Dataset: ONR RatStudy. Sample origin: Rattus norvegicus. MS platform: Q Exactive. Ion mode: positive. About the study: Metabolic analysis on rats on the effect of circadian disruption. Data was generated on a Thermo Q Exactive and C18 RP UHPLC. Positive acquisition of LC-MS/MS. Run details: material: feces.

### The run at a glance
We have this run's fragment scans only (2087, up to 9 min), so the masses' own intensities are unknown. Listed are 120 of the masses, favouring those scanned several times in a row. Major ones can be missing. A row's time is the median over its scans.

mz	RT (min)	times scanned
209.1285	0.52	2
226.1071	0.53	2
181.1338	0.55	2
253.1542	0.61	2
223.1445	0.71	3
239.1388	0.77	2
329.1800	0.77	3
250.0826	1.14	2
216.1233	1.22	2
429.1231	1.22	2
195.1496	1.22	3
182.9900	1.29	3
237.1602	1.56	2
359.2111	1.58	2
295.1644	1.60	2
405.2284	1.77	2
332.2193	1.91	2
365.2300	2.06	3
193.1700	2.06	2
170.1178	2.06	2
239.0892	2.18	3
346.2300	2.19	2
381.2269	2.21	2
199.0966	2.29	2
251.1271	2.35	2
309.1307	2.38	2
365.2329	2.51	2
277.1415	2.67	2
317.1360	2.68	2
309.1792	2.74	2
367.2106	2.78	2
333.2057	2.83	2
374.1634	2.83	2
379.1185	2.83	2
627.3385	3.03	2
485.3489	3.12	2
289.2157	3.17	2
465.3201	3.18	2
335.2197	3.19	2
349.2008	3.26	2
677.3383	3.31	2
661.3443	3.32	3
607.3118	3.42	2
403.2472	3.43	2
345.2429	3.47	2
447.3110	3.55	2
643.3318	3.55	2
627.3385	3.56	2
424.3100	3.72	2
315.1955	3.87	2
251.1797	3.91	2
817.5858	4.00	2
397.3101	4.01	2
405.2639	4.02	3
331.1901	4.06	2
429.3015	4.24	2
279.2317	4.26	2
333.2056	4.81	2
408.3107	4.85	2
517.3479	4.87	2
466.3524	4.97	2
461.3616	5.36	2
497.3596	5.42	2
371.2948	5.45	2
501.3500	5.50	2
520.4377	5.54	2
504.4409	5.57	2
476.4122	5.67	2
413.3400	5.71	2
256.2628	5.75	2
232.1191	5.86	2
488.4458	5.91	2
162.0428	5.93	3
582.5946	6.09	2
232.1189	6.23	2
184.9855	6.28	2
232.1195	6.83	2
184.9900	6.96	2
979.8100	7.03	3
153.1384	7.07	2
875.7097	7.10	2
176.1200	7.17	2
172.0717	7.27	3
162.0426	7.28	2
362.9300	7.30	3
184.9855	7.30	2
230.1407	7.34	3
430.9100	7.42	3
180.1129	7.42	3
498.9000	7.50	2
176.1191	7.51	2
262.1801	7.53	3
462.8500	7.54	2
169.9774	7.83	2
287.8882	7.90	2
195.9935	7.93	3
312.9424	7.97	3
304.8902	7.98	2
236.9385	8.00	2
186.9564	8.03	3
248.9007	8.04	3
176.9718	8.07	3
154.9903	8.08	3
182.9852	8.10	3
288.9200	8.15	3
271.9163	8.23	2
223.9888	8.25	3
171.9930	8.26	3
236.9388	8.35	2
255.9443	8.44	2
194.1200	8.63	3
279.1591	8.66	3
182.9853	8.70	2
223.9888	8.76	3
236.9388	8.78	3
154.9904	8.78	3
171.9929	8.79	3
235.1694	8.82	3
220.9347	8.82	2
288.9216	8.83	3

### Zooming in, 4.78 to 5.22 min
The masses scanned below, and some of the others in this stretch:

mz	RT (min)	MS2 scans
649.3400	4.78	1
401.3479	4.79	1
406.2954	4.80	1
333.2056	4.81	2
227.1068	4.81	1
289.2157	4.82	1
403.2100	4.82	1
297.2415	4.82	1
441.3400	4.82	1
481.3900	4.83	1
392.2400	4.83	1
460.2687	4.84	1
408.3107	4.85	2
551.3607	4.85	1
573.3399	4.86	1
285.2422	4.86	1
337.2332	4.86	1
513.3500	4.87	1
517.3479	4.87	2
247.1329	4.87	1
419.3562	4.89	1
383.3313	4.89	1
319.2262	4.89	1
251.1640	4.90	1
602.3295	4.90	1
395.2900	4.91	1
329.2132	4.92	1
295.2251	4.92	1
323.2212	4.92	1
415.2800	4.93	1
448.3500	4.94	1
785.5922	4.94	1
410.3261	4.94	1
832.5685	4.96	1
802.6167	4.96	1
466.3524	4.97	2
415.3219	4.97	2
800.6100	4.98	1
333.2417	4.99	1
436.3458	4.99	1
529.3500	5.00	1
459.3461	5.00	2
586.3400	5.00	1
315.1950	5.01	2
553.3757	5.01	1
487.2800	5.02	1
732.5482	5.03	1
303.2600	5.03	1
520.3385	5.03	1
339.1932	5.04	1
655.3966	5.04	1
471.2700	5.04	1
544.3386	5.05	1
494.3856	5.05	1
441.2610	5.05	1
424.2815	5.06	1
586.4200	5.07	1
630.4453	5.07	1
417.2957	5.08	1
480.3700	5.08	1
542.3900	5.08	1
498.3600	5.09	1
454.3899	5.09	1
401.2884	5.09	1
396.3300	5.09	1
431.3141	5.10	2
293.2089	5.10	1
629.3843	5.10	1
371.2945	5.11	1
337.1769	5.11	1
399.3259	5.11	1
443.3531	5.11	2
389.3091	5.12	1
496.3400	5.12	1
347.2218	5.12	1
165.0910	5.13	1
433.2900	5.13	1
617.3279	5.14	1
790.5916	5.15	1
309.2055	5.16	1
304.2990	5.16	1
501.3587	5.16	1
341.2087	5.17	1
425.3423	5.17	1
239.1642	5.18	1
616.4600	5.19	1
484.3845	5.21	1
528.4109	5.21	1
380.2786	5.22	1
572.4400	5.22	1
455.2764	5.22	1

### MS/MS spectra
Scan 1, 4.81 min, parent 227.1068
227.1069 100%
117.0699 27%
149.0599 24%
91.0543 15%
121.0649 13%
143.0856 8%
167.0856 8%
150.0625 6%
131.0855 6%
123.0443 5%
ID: The ion is C15H15O2+.
Peaks:
227.1069: precursor
167.0856: C13H11+ (C2H4O2 lost)
149.0599: C9H9O2+ (C6H6 lost)
143.0856: C11H11+ (C4H4O2 lost)
131.0855: C10H11+ (C5H4O2 lost)
123.0443: C7H7O2+
121.0649: C8H9O+
117.0699: C9H9+
91.0543: C7H7+

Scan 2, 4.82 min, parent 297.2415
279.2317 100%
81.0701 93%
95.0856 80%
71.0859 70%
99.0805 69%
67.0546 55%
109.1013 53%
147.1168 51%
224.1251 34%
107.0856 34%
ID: The ion is C18H33O3+.
Peaks:
279.2317: C18H31O2+ (H2O lost)
147.1168: C11H15+
109.1013: C8H13+
107.0856: C8H11+
99.0805: C6H11O+
95.0856: C7H11+
81.0701: C6H9+
71.0859: C5H11+
67.0546: C5H7+

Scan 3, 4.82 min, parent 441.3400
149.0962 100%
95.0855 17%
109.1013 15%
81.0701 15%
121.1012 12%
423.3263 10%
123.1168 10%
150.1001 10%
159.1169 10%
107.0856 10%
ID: The ion is C29H45O3+.
Peaks:
423.3263: C29H43O2+ (H2O lost)
159.1169: C12H15+
149.0962: C10H13O+
123.1168: C9H15+
121.1012: C9H13+
109.1013: C8H13+
107.0856: C8H11+
95.0855: C7H11+
81.0701: C6H9+
Chance of each structure:
13'-hydroxy-alpha-tocotrienol, CC(=CCCC(C)=CCCC(C)=CCCC1(C)CCc2c(C)c(O)c(C)c(C)c2O1)CO as [M+H]+, p=10%
CC(C)C1=C2C3CCC4C(C)(CCC5C(C)(C)C(O)CCC54C)C3CCC2(C=O)CC1=O as [M+H]+, p=6%
CC(=CCCC(C)=CCCC(C)=CCCC(C)(O)CCc1c(C)c(O)c(C)c(C)c1O)CO as [M+H-H2O]+, p=4%
CC1C(=O)CCC2C3(C)CCC4CC5CC(C)(C)CCC5(C)CC4(C)C3C(=O)CC12C=O as [M+H]+, p=3%
something else, p=77%

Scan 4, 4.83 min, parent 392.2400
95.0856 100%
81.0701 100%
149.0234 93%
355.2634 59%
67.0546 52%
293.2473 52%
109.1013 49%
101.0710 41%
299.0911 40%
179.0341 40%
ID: Small ions: 109.1013 C8H13+, 101.0710 C4H9N2O+, 95.0856 C7H11+, 81.0701 C6H9+, 67.0546 C5H7+.

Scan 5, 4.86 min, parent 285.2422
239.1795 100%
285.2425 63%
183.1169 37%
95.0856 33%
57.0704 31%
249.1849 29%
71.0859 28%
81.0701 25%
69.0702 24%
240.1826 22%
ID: The ion is C17H33O3+.
Peaks:
285.2425: precursor
95.0856: C7H11+
81.0701: C6H9+
71.0859: C5H11+
69.0702: C5H9+
57.0704: C4H9+

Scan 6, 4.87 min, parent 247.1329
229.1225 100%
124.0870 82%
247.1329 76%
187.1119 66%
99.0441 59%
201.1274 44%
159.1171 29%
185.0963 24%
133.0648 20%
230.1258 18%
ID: The ion is C15H19O3+.
Peaks:
247.1329: precursor
229.1225: C15H17O2+ (H2O lost)
201.1274: C14H17O+ (CH2O2 lost)
187.1119: C13H15O+ (C2H4O2 lost)
185.0963: C13H13O+ (C2H6O2 lost)
159.1171: C12H15+ (C3H4O3 lost)
133.0648: C9H9O+
99.0441: C5H7O2+

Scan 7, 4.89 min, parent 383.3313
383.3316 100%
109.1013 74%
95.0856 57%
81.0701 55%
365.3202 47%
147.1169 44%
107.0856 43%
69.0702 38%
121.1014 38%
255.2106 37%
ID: Neutral losses: H2O to 365.3202. Small ions: 147.1169 C11H15+, 121.1014 C9H13+, 109.1013 C8H13+, 107.0856 C8H11+, 95.0856 C7H11+, 81.0701 C6H9+, 69.0702 C5H9+.

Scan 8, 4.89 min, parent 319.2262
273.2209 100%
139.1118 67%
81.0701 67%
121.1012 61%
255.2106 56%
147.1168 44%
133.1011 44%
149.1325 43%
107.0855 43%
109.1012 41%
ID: The ion is C20H31O3+. Likely class: Prenol lipids.
Peaks:
273.2209: C19H29O+ (CH2O2 lost)
255.2106: C19H27+ (CH2O2 + H2O lost)
149.1325: C11H17+
147.1168: C11H15+
139.1118: C9H15O+
133.1011: C10H13+
121.1012: C9H13+
109.1012: C8H13+
107.0855: C8H11+
81.0701: C6H9+

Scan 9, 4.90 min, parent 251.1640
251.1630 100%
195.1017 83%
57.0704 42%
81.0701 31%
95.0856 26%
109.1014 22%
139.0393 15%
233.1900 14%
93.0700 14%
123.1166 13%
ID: C15H23O3+; most likely C15H22O3 as [M+H]+. No structure assigned.
Peaks:
251.1630: precursor
195.1017: C11H15O3+ (C4H8 lost)
139.0393: C7H7O3+
123.1166: C9H15+
109.1014: C8H13+
95.0856: C7H11+
93.0700: C7H9+
81.0701: C6H9+
57.0704: C4H9+
Chance of each structure for C15H22O3 [M+H]+:
3,5-Di-Tert-Butyl-4-Hydroxybenzoic Acid, CC(C)(C)c1cc(C(=O)O)cc(C(C)(C)C)c1O, p=15%
something else, p=85%

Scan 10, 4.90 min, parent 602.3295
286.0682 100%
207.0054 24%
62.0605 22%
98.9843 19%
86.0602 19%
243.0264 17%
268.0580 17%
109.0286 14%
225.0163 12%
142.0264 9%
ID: Small ions: 86.0602 C4H8NO+, 62.0605 C2H8NO+. Ranked ion formulas (unconfirmed): C26H53NO12P+, score 0.13.

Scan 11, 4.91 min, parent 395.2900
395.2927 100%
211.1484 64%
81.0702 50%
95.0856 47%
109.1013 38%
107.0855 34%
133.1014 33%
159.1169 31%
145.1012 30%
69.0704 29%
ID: Level 4: C22H39N2O4+.
Peaks:
395.2927: precursor
211.1484: C16H19+
159.1169: C12H15+
145.1012: C11H13+
133.1014: C10H13+
109.1013: C8H13+
107.0855: C8H11+
95.0856: C7H11+
81.0702: C6H9+
69.0704: C5H9+

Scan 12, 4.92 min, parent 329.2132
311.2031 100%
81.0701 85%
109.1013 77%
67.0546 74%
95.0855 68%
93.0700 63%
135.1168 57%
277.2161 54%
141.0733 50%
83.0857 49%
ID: Best ion formula, uncertain: C21H29O3+. This scan alone may not settle the call.
Peaks:
135.1168: C10H15+
109.1013: C8H13+
95.0855: C7H11+
93.0700: C7H9+
83.0857: C6H11+
81.0701: C6H9+
67.0546: C5H7+

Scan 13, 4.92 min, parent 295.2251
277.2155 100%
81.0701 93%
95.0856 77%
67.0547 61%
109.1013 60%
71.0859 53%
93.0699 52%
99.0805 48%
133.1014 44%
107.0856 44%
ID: The ion is C18H31O3+.
Peaks:
277.2155: C18H29O2+ (H2O lost)
133.1014: C10H13+
109.1013: C8H13+
107.0856: C8H11+
99.0805: C6H11O+
95.0856: C7H11+
93.0699: C7H9+
81.0701: C6H9+
71.0859: C5H11+
67.0547: C5H7+

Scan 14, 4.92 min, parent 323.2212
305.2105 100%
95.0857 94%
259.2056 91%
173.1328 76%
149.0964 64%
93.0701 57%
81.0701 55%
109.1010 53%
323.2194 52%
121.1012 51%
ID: C19H31O4+; most likely C19H30O4 as [M+H]+. No structure assigned.
Peaks:
323.2194: precursor
305.2105: C19H29O3+ (H2O lost)
259.2056: C18H27O+ (CH2O2 + H2O lost)
173.1328: C13H17+
149.0964: C10H13O+
121.1012: C9H13+
109.1010: C8H13+
95.0857: C7H11+
93.0701: C7H9+
81.0701: C6H9+
Chance of each structure for C19H30O4 [M+H]+:
CC12CCCC1C1CCC(CC(=O)O)C(C)(CC(=O)O)C1CC2, p=26%
C=C(C=O)CCC1C(C)(O)CCC2C(C)(C(=O)O)CCCC12C, p=5%
something else, p=69%

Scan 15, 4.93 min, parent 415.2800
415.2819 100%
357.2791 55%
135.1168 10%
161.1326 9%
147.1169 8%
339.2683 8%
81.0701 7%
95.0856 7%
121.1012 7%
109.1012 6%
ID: Likely ChenoDeoxyCholic acid, CC(CCC(=O)O)C1CCC2C3C(O)CC4CC(O)CCC4(C)C3CCC12C or a close isomer (C24H40O4, [M+Na]+). Likely class: Steroids and steroid derivatives.
Peaks:
415.2819: precursor
161.1326: C12H17+
147.1169: C11H15+
135.1168: C10H15+
121.1012: C9H13+
109.1012: C8H13+
95.0856: C7H11+
81.0701: C6H9+

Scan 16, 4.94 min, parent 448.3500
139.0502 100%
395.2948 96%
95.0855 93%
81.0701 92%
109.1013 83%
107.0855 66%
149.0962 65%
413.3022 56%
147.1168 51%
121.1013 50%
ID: Small ions: 147.1168 C11H15+, 139.0502 C6H7N2O2+, 121.1013 C9H13+, 109.1013 C8H13+, 107.0855 C8H11+, 95.0855 C7H11+, 81.0701 C6H9+.

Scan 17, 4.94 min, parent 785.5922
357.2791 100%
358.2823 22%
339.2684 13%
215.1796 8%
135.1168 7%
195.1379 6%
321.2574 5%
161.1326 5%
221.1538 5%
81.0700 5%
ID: Appears at about the same time as scan 15, and together they fit one molecule, C24H40O4, as [M+Na]+ there and [2M+H]+ here. So this ion is probably C48H81O8+.
Peaks:
357.2791: C24H37O2+
339.2684: C24H35O+
321.2574: C24H33+
221.1538: C14H21O2+
215.1796: C16H23+
195.1379: C12H19O2+
161.1326: C12H17+
135.1168: C10H15+
81.0700: C6H9+

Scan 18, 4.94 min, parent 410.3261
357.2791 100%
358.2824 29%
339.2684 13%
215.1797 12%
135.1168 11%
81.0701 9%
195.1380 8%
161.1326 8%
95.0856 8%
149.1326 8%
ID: Comes out with scan 15, and together they fit one molecule, C24H40O4, as [M+Na]+ there and [M+NH4]+ here. Without that clue: [M+NH4]+ of Deoxycholic acid (C24H40O4); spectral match. C12CC(O)C3(C)C(C(C)CCC(=O)O)CCC3C1CCC1CC(O)CCC12C Could also be ChenoDeoxyCholic acid (CC(CCC(=O)O)C1CCC2C3C(O)CC4CC(O)CCC4(C)C3CCC12C).
Peaks:
357.2791: C24H37O2+ (2 H2O + NH3 lost)
339.2684: C24H35O+
215.1797: C16H23+
195.1380: C12H19O2+
161.1326: C12H17+
149.1326: C11H17+
135.1168: C10H15+
95.0856: C7H11+
81.0701: C6H9+

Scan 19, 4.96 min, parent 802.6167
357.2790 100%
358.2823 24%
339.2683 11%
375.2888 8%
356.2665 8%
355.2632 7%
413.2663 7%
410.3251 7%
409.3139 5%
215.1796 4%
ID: Elutes with scan 15, and the two masses fit one molecule, C24H40O4, as [M+Na]+ there and [2M+NH4]+ here. That would make the ion C48H84NO8+.
Peaks:
413.2663: C26H37O4+
410.3251: C24H44NO4+
409.3139: C21H45O7+
375.2888: C24H39O3+
357.2790: C24H37O2+
355.2632: C24H35O2+
339.2683: C24H35O+
215.1796: C16H23+

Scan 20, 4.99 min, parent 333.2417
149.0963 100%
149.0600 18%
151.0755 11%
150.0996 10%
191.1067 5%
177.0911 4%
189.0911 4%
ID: The ion is C21H33O3+.
Peaks:
191.1067: C12H15O2+
189.0911: C12H13O2+
177.0911: C11H13O2+
151.0755: C9H11O2+
149.0963: C10H13O+
149.0600: C9H9O2+

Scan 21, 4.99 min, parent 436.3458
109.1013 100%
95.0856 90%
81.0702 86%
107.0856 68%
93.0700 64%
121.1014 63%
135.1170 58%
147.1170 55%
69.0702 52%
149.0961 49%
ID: Small ions: 147.1170 C11H15+, 135.1170 C10H15+, 121.1014 C9H13+, 109.1013 C8H13+, 107.0856 C8H11+, 95.0856 C7H11+, 93.0700 C7H9+, 81.0702 C6H9+, 69.0702 C5H9+. Ranked ion formulas (unconfirmed): C23H50NO4S+, score 0.15.

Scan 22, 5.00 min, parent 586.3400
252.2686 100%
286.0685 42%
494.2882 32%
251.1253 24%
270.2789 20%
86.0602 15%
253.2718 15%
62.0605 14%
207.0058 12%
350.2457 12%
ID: Small ions: 86.0602 C4H8NO+, 62.0605 C2H8NO+.

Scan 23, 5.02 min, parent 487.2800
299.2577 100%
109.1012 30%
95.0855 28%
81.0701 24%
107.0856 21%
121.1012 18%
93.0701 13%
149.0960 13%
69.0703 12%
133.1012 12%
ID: Small ions: 133.1012 C10H13+, 121.1012 C9H13+, 109.1012 C8H13+, 107.0856 C8H11+, 95.0855 C7H11+, 93.0701 C7H9+, 81.0701 C6H9+, 69.0703 C5H9+. Ranked ion formulas (unconfirmed): C27H39N2O6+, score 0.18; C25H44O7P+, score 0.12.

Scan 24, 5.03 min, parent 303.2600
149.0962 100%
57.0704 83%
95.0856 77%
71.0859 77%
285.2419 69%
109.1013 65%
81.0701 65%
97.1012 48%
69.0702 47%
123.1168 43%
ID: Small ions: 97.1012 C7H13+, 95.0856 C7H11+, 81.0701 C6H9+, 71.0859 C5H11+, 69.0702 C5H9+, 57.0704 C4H9+.

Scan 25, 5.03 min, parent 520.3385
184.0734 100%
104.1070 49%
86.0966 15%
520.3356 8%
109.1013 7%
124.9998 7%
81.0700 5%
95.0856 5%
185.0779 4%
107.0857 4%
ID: Fragments are those of a lysophosphatidylcholine. Mass fits LPC 18:2, C26H50NO7P, as [M+H]+. The chain is known only by its carbons and double bonds.
Peaks:
520.3356: precursor
184.0734: C5H15NO4P+
124.9998: C2H6O4P+
109.1013: C8H13+
107.0857: C8H11+
104.1070: C5H14NO+
95.0856: C7H11+
86.0966: C5H12N+
81.0700: C6H9+

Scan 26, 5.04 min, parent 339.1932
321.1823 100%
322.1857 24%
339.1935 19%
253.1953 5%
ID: C20H28NaO3+; most likely C20H28O3 as [M+Na]+. No structure assigned.
Peaks:
339.1935: precursor
321.1823: C20H26NaO2+ (H2O lost)
253.1953: C19H25+ (CH3NaO3 lost)
Chance of each structure for C20H28O3 [M+Na]+:
CC(C)(O)c1ccc2c(c1)CCC1C(C)(C(=O)O)CCCC21C, p=47%
CC(C)c1ccc2c(c1)C(O)CC1C(C)(C(=O)O)CCCC21C, p=10%
something else, p=43%

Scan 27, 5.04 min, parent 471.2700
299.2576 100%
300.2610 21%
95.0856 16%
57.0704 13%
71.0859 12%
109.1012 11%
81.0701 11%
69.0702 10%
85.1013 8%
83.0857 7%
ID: Probably LPG 15:0, C21H43O9P, as [M+H]+.
Peaks:
299.2576: C18H35O3+
109.1012: C8H13+
95.0856: C7H11+
85.1013: C6H13+
83.0857: C6H11+
81.0701: C6H9+
71.0859: C5H11+
69.0702: C5H9+
57.0704: C4H9+

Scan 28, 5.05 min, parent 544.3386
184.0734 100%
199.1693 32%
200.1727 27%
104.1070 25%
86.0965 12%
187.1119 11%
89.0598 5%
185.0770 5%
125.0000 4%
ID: lysophosphatidylcholine; LPC 20:4; C28H50NO7P; [M+H]+.
Peaks:
199.1693: C12H23O2+
187.1119: C13H15O+
184.0734: C5H15NO4P+
125.0000: C2H6O4P+
104.1070: C5H14NO+
86.0965: C5H12N+

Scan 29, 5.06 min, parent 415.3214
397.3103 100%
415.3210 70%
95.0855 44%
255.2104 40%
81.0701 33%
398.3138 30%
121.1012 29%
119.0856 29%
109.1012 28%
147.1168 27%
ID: The ion is C27H43O3+. Likely class: Steroids and steroid derivatives.
Peaks:
415.3210: precursor
397.3103: C27H41O2+ (H2O lost)
255.2104: C19H27+
147.1168: C11H15+
121.1012: C9H13+
119.0856: C9H11+
109.1012: C8H13+
95.0855: C7H11+
81.0701: C6H9+

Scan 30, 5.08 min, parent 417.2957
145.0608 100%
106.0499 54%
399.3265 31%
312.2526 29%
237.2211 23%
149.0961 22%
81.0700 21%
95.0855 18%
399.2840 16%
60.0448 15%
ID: C21H41N2O6+; most likely C21H40N2O6 as [M+H]+. No structure assigned.
Peaks:
399.2840: C21H39N2O5+ (H2O lost)
312.2526: C18H34NO3+
237.2211: C16H29O+
149.0961: C10H13O+
145.0608: C5H9N2O3+
106.0499: C3H8NO3+
95.0855: C7H11+
81.0700: C6H9+
60.0448: C2H6NO+
Chance of each structure for C21H40N2O6 [M+H]+:
CCCCCCCCCCCCCC(O)CC(=O)NCC(=O)NC(CO)C(=O)O (in silico), p=12%
CC(C)CCCCCCCCCCC(O)CC(=O)NCC(=O)NC(CO)C(=O)O (in silico), p=6%
something else, p=82%

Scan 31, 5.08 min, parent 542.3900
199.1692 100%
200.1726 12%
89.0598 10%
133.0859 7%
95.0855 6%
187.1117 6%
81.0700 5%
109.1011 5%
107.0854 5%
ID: Tentatively CCCCCCCCCC(=O)OCCOCCOCCOCCOCCOCCOCCOCCO (C26H52O10, [M+NH4]+).
Peaks:
199.1692: C12H23O2+
187.1117: C13H15O+
133.0859: C6H13O3+
109.1011: C8H13+
107.0854: C8H11+
95.0855: C7H11+
89.0598: C4H9O2+
81.0700: C6H9+
Chance of each structure for C26H52O10 [M+NH4]+:
CCCCCCCCCC(=O)OCCOCCOCCOCCOCCOCCOCCOCCO, p=67%
something else, p=33%

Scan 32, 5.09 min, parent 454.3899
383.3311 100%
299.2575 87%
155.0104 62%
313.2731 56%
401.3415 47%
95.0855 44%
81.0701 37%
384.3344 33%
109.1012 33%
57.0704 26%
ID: Likely 5beta-cholestane-3alpha,7alpha,12alpha,26-tetrol, CC(CO)CCCC(C)C1CCC2C3C(O)CC4CC(O)CCC4(C)C3CC(O)C12C or a close isomer (C27H48O4, [M+NH4]+). Likely class: Steroids and steroid derivatives.
Peaks:
401.3415: C27H45O2+ (2 H2O + NH3 lost)
383.3311: C27H43O+
313.2731: C19H37O3+
299.2575: C18H35O3+
109.1012: C8H13+
95.0855: C7H11+
81.0701: C6H9+
57.0704: C4H9+
Chance of each structure for C27H48O4 [M+NH4]+:
5beta-cholestane-3alpha,7alpha,12alpha,26-tetrol, CC(CO)CCCC(C)C1CCC2C3C(O)CC4CC(O)CCC4(C)C3CC(O)C12C, p=26%
Cholestane-3,7,12,25-tetrol, CC(CCCC(C)(C)O)C1CCC2C3C(O)CC4CC(O)CCC4(C)C3CC(O)C12C, p=11%
5alpha-Cholestane-3alpha,7alpha,16alpha,26-tetrol, CC(CO)CCCC(C)C1C(O)CC2C3C(O)CC4CC(O)CCC4(C)C3CCC21C, p=6%
5beta-Cholestane-3alpha,7alpha,12alpha,23-tetrol, CC(C)CC(O)CC(C)C1CCC2C3C(O)CC4CC(O)CCC4(C)C3CC(O)C12C, p=5%
5beta-cholestane-3alpha,7alpha,12alpha,24-tetrol, CC(C)C(O)CCC(C)C1CCC2C3C(O)CC4CC(O)CCC4(C)C3CC(O)C12C, p=5%
something else, p=47%

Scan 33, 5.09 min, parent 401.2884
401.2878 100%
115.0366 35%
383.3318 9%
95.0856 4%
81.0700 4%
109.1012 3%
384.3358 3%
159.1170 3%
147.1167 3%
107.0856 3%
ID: C20H42NaO6+; most likely C20H42O6 as [M+Na]+. No structure assigned. This scan alone may not settle the call.
Peaks:
401.2878: precursor
159.1170: C12H15+
147.1167: C11H15+
115.0366: C3H8NaO3+
109.1012: C8H13+
107.0856: C8H11+
95.0856: C7H11+
81.0700: C6H9+

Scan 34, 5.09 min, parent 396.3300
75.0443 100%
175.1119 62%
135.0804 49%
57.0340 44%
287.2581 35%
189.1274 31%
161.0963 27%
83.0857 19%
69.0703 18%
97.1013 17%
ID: Comes out with scan 33, and the two masses fit one molecule, C20H42O6, as [M+Na]+ there and [M+NH4]+ here. So this ion is probably C20H46NO6+.
Peaks:
287.2581: C17H35O3+
189.1274: C13H17O+
175.1119: C12H15O+
161.0963: C11H13O+
135.0804: C9H11O+
97.1013: C7H13+
83.0857: C6H11+
75.0443: C3H7O2+
69.0703: C5H9+
57.0340: C3H5O+
Chance of each structure for C20H42O6 [M+NH4]+:
2-[2-[2-[2-(2-decoxyethoxy)ethoxy]ethoxy]ethoxy]ethanol, CCCCCCCCCCOCCOCCOCCOCCOCCO, p=11%
CCCCCCC(C)CCOCCOCCOCCOCCOCCO, p=3%
something else, p=86%

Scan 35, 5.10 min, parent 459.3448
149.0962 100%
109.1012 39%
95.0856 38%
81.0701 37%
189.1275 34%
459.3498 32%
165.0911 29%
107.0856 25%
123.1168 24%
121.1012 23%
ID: Likely 5beta-cholestane-3alpha,7alpha,12alpha,26-tetrol, CC(CO)CCCC(C)C1CCC2C3C(O)CC4CC(O)CCC4(C)C3CC(O)C12C or a close isomer (C27H48O4, [M+Na]+). Likely class: Steroids and steroid derivatives. This ion alone may not settle the call.
Peaks:
459.3498: precursor
189.1275: C13H17O+
165.0911: C10H13O2+
149.0962: C10H13O+
123.1168: C9H15+
121.1012: C9H13+
109.1012: C8H13+
107.0856: C8H11+
95.0856: C7H11+
81.0701: C6H9+

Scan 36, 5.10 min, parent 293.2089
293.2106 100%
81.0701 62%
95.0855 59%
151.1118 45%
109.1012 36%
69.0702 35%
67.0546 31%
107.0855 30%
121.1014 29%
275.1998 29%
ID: The ion is C18H29O3+. Likely class: Fatty Acyls.
Peaks:
293.2106: precursor
275.1998: C18H27O2+ (H2O lost)
151.1118: C10H15O+
121.1014: C9H13+
109.1012: C8H13+
107.0855: C8H11+
95.0855: C7H11+
81.0701: C6H9+
69.0702: C5H9+
67.0546: C5H7+

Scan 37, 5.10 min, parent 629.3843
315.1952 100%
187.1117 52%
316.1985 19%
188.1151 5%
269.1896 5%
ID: The ion is C40H53O6+. Likely class: Prenol lipids.
Peaks:
315.1952: C20H27O3+
269.1896: C19H25O+
187.1117: C13H15O+

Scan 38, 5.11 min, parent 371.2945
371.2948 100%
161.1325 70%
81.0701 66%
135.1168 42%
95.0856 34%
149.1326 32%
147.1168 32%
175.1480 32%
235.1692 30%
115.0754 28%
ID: The ion is C25H39O2+. Likely class: Steroids and steroid derivatives.
Peaks:
371.2948: precursor
235.1692: C15H23O2+
175.1480: C13H19+
161.1325: C12H17+
149.1326: C11H17+
147.1168: C11H15+
135.1168: C10H15+
115.0754: C6H11O2+
95.0856: C7H11+
81.0701: C6H9+

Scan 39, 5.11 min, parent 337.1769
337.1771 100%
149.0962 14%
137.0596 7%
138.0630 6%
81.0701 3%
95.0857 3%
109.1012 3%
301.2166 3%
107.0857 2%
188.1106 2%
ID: [M+Na]+ of C20H26O3; a weak lead is 4-Oxoretinoic acid, CC(C=CC1=C(C)C(=O)CCC1(C)C)=CC=CC(C)=CC(=O)O or something close to it. This scan alone may not settle the call.
Peaks:
337.1771: precursor
149.0962: C10H13O+
137.0596: C8H9O2+
109.1012: C8H13+
107.0857: C8H11+
95.0857: C7H11+
81.0701: C6H9+
Chance of each structure for C20H26O3 [M+Na]+:
4-Oxoretinoic acid, CC(C=CC1=C(C)C(=O)CCC1(C)C)=CC=CC(C)=CC(=O)O, p=28%
CC(C)C1=C2C3CC=C(C=O)CC(=O)C3(C)CCC2(C=O)CC1, p=4%
Momilactone A, C=CC1(C)CCC2C(=CC3OC(=O)C4(C)C(=O)CCC2(C)C34)C1, p=4%
DACP analog of retinoic acid, CC(=O)C1=C(C=CC(C)=CC=CC(C)=CC(=O)O)C(C)(C)CC1, p=3%
something else, p=61%

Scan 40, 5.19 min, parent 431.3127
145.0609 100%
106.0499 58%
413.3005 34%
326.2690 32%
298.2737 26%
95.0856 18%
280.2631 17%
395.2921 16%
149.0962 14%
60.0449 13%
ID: C22H43N2O6+; most likely C22H42N2O6 as [M+H]+. No structure assigned. Likely class: Carboxylic acids and derivatives.
Peaks:
413.3005: C22H41N2O5+ (H2O lost)
395.2921: C22H39N2O4+ (2 H2O lost)
326.2690: C19H36NO3+
298.2737: C18H36NO2+
280.2631: C18H34NO+
149.0962: C10H13O+
145.0609: C5H9N2O3+
106.0499: C3H8NO3+
95.0856: C7H11+
60.0449: C2H6NO+

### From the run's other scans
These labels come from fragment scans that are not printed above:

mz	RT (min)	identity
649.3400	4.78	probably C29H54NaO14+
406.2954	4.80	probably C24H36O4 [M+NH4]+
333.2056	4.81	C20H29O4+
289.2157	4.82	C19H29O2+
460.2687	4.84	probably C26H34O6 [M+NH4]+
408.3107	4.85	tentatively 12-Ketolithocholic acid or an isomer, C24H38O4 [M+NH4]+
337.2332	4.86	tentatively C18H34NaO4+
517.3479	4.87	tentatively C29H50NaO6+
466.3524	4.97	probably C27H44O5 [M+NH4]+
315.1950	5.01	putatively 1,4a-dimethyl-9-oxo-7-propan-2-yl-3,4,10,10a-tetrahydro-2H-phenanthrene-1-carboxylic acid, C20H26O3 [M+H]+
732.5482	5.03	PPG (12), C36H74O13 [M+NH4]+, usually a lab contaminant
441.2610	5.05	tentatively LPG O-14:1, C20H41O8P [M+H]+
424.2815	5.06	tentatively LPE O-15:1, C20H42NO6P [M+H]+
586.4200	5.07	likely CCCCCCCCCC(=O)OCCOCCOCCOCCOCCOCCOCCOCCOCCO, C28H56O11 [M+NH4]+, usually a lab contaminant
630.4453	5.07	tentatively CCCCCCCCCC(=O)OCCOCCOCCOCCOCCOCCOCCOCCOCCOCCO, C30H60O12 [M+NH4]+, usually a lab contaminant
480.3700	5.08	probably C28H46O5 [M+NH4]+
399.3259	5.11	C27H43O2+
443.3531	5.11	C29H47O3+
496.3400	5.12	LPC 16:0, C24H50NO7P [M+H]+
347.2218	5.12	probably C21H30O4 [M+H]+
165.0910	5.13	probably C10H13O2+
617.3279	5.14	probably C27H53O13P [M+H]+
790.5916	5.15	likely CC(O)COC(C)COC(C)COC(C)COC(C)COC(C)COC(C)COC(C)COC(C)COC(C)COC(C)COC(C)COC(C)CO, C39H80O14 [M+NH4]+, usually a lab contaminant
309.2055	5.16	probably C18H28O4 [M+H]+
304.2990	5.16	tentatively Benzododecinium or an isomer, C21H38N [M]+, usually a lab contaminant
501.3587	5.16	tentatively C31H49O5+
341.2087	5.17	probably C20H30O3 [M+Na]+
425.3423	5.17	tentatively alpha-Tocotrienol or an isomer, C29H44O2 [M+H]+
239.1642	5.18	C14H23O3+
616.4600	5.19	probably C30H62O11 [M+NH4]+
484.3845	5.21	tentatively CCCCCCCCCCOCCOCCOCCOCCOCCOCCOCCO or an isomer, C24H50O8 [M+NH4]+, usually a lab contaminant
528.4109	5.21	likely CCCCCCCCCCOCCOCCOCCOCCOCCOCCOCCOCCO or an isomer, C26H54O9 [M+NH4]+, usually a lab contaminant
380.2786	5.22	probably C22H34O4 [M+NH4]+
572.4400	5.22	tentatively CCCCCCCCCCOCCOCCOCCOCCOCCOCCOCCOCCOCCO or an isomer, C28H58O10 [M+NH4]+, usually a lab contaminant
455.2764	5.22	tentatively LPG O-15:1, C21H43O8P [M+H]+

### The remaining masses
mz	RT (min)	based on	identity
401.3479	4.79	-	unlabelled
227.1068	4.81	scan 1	C15H15O2+
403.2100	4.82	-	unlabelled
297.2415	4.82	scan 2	C18H33O3+
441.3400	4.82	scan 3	C29H45O3+
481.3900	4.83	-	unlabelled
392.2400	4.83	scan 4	unlabelled
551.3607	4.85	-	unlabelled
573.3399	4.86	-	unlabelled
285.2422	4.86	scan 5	C17H33O3+
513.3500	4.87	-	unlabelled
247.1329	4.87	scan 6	C15H19O3+
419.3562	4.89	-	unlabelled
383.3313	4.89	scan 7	unlabelled
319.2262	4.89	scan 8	C20H31O3+
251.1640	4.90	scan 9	probably C15H22O3 [M+H]+
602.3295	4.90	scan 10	unlabelled
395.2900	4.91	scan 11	C22H39N2O4+
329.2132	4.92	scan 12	tentatively C21H29O3+
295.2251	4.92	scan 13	C18H31O3+
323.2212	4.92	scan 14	probably C19H30O4 [M+H]+
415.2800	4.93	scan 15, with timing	likely ChenoDeoxyCholic acid or an isomer, C24H40O4 [M+Na]+, though it may just be [M+Na]+ of the molecule that gives 410.3261 (putatively Deoxycholic acid or an isomer)
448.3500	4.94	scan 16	unlabelled
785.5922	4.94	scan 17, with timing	probably [2M+H]+ of the molecule that gives 410.3261 (putatively Deoxycholic acid or an isomer)
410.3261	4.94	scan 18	putatively Deoxycholic acid or an isomer, C24H40O4 [M+NH4]+
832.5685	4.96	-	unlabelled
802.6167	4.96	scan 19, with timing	probably [2M+NH4]+ of the molecule that gives 410.3261 (putatively Deoxycholic acid or an isomer)
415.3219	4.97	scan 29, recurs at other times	C27H43O3+ (perhaps background, or a peak's tail)
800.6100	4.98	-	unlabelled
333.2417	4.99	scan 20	C21H33O3+
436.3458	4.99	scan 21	unlabelled
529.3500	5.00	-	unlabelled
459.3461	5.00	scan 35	likely 5beta-cholestane-3alpha,7alpha,12alpha,26-tetrol or an isomer, C27H48O4 [M+Na]+
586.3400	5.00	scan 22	unlabelled
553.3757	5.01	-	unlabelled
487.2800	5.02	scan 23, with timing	probably [M+K]+ of the molecule that gives 466.3524 (C27H44O5)
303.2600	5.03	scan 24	unlabelled
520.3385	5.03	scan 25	LPC 18:2, C26H50NO7P [M+H]+
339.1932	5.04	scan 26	probably C20H28O3 [M+Na]+
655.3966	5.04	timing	probably [2M+Na]+ of the molecule that gives 339.1932 (C20H28O3)
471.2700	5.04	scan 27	likely LPG 15:0, C21H43O9P [M+H]+
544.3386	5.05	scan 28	LPC 20:4, C28H50NO7P [M+H]+
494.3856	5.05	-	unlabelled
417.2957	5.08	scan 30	probably C21H40N2O6 [M+H]+
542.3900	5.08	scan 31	tentatively CCCCCCCCCC(=O)OCCOCCOCCOCCOCCOCCOCCOCCO, C26H52O10 [M+NH4]+, usually a lab contaminant
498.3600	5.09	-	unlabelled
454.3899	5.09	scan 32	likely 5beta-cholestane-3alpha,7alpha,12alpha,26-tetrol or an isomer, C27H48O4 [M+NH4]+
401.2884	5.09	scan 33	probably C20H42O6 [M+Na]+
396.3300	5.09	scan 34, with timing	probably [M+NH4]+ of the molecule that gives 401.2884 (C20H42O6)
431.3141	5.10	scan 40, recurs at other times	probably C22H42N2O6 [M+H]+ (perhaps background, or a peak's tail)
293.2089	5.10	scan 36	C18H29O3+
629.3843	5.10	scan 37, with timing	probably [2M+H]+ of the molecule that gives 337.1769 (tentatively 4-Oxoretinoic acid or an isomer)
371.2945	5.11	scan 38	C25H39O2+
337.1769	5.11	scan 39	tentatively 4-Oxoretinoic acid or an isomer, C20H26O3 [M+Na]+
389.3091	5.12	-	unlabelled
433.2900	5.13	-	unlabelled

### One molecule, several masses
- At 4.94 min, 3 masses probably come from one molecule, putatively Deoxycholic acid or an isomer (C24H40O4): 410.3261 [M+NH4]+, 785.5922 [2M+H]+ and 802.6167 [2M+NH4]+.
- At 4.97 min, 2 masses probably come from one molecule, C27H44O5: 466.3524 [M+NH4]+ and 487.2800 [M+K]+.
- At 5.04 min, 2 masses probably come from one molecule, C20H28O3: 339.1932 [M+Na]+ and 655.3966 [2M+Na]+.
- At 5.09 min, 2 masses probably come from one molecule, C20H42O6: 401.2884 [M+Na]+ and 396.3300 [M+NH4]+.
- At 5.11 min, 2 masses probably come from one molecule, tentatively 4-Oxoretinoic acid or an isomer (C20H26O3): 337.1769 [M+Na]+ and 629.3843 [2M+H]+.